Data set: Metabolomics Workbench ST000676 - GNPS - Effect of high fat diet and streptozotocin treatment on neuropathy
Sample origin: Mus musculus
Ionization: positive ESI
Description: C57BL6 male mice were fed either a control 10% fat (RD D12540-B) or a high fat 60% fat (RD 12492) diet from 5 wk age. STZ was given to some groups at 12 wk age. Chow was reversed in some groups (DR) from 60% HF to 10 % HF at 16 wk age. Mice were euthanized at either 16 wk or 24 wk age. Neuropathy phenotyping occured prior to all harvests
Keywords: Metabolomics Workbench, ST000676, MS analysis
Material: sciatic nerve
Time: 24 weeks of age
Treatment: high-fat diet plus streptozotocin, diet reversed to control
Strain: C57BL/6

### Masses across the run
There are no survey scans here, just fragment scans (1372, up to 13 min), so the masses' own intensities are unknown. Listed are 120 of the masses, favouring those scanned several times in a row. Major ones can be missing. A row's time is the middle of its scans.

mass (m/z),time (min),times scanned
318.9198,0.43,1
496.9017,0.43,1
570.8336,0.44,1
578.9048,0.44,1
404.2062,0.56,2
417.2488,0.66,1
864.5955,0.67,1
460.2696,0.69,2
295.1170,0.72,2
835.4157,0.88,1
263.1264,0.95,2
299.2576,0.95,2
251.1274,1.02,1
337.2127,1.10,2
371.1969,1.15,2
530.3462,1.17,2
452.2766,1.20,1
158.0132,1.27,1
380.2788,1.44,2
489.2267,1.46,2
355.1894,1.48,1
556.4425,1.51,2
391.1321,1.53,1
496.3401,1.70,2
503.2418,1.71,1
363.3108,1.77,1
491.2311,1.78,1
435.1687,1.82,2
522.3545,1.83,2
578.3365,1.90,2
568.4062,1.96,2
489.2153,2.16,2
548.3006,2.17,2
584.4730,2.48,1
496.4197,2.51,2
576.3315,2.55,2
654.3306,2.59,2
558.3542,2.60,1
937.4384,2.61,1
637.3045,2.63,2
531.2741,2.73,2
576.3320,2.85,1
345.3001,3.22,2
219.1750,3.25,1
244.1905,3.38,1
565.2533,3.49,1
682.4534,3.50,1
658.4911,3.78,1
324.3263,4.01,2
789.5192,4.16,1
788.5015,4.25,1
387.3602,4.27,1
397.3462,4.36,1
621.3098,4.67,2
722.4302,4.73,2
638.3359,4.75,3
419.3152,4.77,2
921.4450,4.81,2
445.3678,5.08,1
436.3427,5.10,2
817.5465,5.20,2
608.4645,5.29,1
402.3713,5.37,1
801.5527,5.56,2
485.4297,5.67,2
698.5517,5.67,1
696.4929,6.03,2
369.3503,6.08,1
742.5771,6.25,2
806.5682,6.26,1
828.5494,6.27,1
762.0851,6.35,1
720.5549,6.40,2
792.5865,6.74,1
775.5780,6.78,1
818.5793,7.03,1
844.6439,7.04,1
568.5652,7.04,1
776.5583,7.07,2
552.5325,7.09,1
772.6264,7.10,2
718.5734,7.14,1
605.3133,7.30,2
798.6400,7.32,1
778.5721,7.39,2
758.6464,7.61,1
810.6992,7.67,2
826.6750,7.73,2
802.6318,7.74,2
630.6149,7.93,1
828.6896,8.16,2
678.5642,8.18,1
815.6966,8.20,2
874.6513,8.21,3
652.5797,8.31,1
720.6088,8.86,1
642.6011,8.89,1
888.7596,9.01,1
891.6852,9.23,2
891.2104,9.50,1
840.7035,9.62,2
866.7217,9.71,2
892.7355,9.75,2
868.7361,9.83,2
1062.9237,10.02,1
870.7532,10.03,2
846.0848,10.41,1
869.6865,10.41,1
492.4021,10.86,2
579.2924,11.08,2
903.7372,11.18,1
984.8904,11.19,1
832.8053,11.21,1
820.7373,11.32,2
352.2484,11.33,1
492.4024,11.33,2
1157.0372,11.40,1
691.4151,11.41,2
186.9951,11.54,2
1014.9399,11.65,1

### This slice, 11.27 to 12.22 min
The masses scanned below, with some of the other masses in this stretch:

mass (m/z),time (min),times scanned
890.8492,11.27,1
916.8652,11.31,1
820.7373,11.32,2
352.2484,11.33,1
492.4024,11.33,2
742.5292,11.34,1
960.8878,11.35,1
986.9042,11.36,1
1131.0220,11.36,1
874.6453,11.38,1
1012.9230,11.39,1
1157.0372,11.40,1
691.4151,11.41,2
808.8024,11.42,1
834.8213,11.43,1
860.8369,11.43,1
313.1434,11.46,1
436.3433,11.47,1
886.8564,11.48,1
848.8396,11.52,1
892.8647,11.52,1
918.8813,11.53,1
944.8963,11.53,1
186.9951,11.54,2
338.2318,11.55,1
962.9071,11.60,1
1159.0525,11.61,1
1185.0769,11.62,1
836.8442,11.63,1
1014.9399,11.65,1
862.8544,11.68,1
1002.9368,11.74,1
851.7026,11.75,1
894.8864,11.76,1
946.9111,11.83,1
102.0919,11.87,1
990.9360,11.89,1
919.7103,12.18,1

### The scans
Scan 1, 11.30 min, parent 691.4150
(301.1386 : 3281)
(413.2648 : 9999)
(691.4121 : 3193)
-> The ion is C40H60NaO8+. This scan alone may not settle the call. (p = 0.90).
Fragment ions: 691.4121: precursor; 413.2648: C24H38NaO4+

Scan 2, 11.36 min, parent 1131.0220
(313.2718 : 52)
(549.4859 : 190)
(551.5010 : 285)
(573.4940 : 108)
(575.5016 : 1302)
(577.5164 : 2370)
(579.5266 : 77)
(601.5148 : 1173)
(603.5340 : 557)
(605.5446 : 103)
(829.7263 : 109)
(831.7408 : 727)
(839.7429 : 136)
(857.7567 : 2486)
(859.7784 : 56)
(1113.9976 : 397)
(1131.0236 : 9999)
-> Likely formula C71H132O8 ([M+NH4]+, ion C71H136NO8+).

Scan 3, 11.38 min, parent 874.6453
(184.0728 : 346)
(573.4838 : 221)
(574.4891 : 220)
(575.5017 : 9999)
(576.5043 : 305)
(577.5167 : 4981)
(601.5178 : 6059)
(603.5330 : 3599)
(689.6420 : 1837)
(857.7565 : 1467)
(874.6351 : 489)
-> Best ion formula, uncertain: C48H93NO10P+. (p = 0.69).
Fragment ions: 689.6420: C45H85O4+ loss of C3H8NO6P; 603.5330: C39H71O4+; 601.5178: C39H69O4+; 577.5167: C37H69O4+; 575.5017: C37H67O4+

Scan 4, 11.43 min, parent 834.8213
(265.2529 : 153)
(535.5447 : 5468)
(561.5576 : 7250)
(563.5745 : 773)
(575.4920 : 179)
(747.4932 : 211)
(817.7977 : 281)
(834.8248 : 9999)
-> Best ion formula, uncertain: C54H108NO4+. (p = 0.63). Class: Fatty Acyls.
Fragment ions: 834.8248: precursor; 563.5745: C38H75O2+; 561.5576: C38H73O2+; 535.5447: C36H71O2+

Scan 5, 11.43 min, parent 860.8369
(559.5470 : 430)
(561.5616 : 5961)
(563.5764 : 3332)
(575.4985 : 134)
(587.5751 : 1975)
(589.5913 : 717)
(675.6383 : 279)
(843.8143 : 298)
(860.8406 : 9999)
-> Best ion formula, uncertain: C56H110NO4+. (p = 0.52).
Fragment ions: 860.8406: precursor; 843.8143: C56H107O4+ loss of NH3; 589.5913: C40H77O2+; 587.5751: C40H75O2+; 563.5764: C38H75O2+; 561.5616: C38H73O2+; 559.5470: C38H71O2+

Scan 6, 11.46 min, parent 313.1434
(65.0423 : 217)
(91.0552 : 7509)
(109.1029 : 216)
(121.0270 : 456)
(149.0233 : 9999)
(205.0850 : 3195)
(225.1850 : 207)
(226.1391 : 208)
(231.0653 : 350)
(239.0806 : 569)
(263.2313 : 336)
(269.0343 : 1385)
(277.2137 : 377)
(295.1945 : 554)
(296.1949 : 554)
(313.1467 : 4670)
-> Candidate ion formulas, none certain: C19H21O4+, score 0.74. If right, neutral C19H20O4, [M+H]+. If C19H21O4+: peaks explained: 205.0850 C12H13O3+, 149.0233 C8H5O3+, 91.0552 C7H7+. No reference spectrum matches.

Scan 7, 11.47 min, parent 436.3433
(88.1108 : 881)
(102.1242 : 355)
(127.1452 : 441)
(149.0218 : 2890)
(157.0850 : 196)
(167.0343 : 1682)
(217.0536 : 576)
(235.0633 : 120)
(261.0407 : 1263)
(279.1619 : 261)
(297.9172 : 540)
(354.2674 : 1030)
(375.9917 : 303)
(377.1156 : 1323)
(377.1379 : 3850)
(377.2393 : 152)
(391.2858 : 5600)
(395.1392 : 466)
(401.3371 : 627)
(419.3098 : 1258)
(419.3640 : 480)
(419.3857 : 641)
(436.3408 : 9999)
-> The ion is C26H46NO4+. This scan alone may not settle the call.

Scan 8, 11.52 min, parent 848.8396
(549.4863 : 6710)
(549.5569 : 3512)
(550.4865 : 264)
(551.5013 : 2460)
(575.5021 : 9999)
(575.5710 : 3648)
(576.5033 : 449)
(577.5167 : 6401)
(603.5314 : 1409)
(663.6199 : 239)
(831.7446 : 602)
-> Best ion formula, uncertain: C55H110NO4+. This ion alone may not settle the call.

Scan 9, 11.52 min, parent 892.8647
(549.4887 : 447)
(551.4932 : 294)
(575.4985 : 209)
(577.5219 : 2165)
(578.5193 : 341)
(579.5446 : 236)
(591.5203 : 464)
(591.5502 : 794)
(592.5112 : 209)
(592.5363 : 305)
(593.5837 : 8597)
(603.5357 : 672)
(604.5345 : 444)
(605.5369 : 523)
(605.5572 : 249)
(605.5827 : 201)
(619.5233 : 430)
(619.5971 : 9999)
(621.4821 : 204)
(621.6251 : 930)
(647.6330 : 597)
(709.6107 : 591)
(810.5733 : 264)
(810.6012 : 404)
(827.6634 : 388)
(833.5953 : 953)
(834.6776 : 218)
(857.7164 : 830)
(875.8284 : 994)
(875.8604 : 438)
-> The ion is C57H114NO5+. This scan alone may not settle the call.

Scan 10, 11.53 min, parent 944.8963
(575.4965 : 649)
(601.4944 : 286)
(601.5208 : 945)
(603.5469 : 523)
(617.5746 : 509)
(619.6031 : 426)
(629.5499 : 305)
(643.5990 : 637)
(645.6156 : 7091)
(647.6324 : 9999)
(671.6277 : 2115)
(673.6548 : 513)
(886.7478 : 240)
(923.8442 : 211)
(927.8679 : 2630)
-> Best ion formula, uncertain: C61H118NO5+.
Fragment ions: 927.8679: C61H115O5+ loss of NH3; 647.6324: C43H83O3+; 645.6156: C43H81O3+; 643.5990: C43H79O3+; 619.6031: C41H79O3+

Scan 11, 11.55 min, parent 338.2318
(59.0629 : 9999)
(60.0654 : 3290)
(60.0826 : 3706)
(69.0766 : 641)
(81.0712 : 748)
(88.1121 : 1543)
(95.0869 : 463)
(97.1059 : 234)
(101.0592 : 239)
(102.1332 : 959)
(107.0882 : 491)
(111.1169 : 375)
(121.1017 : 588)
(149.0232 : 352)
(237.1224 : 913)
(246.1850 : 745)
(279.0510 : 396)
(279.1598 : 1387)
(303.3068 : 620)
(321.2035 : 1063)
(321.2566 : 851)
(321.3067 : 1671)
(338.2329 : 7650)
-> Precursor loses C3H9N to 279.1598. By mass alone: 121.1017 C9H13+, 88.1121 C5H14N+. No formula scored well. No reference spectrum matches.

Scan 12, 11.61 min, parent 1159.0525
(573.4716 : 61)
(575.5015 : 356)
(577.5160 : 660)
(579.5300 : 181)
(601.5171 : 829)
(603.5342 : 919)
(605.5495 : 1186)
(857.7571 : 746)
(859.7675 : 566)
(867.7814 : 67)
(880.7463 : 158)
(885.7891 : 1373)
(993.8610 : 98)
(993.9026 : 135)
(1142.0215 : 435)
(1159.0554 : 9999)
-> The ion is C73H140NO8+.

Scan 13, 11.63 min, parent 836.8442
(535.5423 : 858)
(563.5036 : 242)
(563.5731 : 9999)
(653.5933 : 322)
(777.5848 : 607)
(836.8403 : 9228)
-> Best ion formula, uncertain: C54H110NO4+. (p = 0.60).
Fragment ions: 836.8403: precursor; 563.5731: C38H75O2+; 535.5423: C36H71O2+

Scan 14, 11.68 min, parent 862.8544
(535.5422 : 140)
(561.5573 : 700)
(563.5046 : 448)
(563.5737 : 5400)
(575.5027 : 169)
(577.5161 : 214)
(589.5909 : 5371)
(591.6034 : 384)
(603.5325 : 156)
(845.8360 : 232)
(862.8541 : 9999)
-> Level 4: C56H108O4 | [M+NH4]+.
Fragment ions: 862.8541: precursor; 845.8360: C56H109O4+ loss of NH3; 591.6034: C40H79O2+; 589.5909: C40H77O2+; 563.5737: C38H75O2+; 561.5573: C38H73O2+

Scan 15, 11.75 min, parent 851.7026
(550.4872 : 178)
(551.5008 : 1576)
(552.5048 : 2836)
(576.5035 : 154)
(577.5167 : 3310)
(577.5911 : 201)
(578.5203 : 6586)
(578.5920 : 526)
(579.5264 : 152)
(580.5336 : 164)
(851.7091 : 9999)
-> Best ion formula, uncertain: C53H96NaO6+.

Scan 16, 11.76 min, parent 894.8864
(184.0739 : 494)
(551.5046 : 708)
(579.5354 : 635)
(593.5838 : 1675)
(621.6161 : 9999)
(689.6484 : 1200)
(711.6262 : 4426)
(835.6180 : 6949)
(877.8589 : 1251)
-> Best ion formula, uncertain: C57H116NO5+.
Fragment ions: 877.8589: C57H113O5+ loss of NH3; 621.6161: C41H81O3+; 593.5838: C39H77O3+

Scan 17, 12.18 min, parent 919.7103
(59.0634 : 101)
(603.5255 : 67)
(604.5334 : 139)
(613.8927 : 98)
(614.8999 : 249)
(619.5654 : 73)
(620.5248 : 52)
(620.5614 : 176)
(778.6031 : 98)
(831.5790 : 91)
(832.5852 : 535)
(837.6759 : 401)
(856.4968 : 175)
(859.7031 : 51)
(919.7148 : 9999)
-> Best ion formula, uncertain: C57H100KO6+. This ion alone may not settle the call.

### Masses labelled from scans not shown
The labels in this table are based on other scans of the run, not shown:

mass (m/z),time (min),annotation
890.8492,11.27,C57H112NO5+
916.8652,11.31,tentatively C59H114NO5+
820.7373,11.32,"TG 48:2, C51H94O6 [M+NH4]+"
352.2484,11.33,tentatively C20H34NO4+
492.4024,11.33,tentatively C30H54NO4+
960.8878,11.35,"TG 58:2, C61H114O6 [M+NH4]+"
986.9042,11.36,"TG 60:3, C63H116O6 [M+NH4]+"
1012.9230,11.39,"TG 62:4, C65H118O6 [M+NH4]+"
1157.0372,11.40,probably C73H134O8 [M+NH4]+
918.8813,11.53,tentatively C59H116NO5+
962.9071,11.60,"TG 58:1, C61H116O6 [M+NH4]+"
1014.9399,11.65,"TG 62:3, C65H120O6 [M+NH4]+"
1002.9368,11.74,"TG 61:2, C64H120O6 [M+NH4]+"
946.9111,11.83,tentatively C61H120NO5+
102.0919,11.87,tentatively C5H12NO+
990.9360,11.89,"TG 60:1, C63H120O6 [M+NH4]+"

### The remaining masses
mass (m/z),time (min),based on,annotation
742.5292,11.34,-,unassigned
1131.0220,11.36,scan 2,probably C71H132O8 [M+NH4]+
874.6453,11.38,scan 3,tentatively C48H93NO10P+
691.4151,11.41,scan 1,probably C40H60NaO8+
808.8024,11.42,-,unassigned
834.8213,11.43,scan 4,tentatively C54H108NO4+
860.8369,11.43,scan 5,tentatively C56H110NO4+
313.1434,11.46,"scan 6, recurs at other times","unassigned (perhaps background, or a peak's tail)"
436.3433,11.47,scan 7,probably C26H46NO4+
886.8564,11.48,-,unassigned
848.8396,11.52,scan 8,tentatively C55H110NO4+
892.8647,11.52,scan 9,probably C57H114NO5+
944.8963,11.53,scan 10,tentatively C61H118NO5+
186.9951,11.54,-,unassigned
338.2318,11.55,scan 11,unassigned
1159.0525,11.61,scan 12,probably C73H140NO8+
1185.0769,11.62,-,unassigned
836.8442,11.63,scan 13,tentatively C54H110NO4+
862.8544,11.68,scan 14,probably C56H108O4 [M+NH4]+
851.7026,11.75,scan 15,tentatively C53H96NaO6+
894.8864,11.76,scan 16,tentatively C57H116NO5+
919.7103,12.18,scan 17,tentatively C57H100KO6+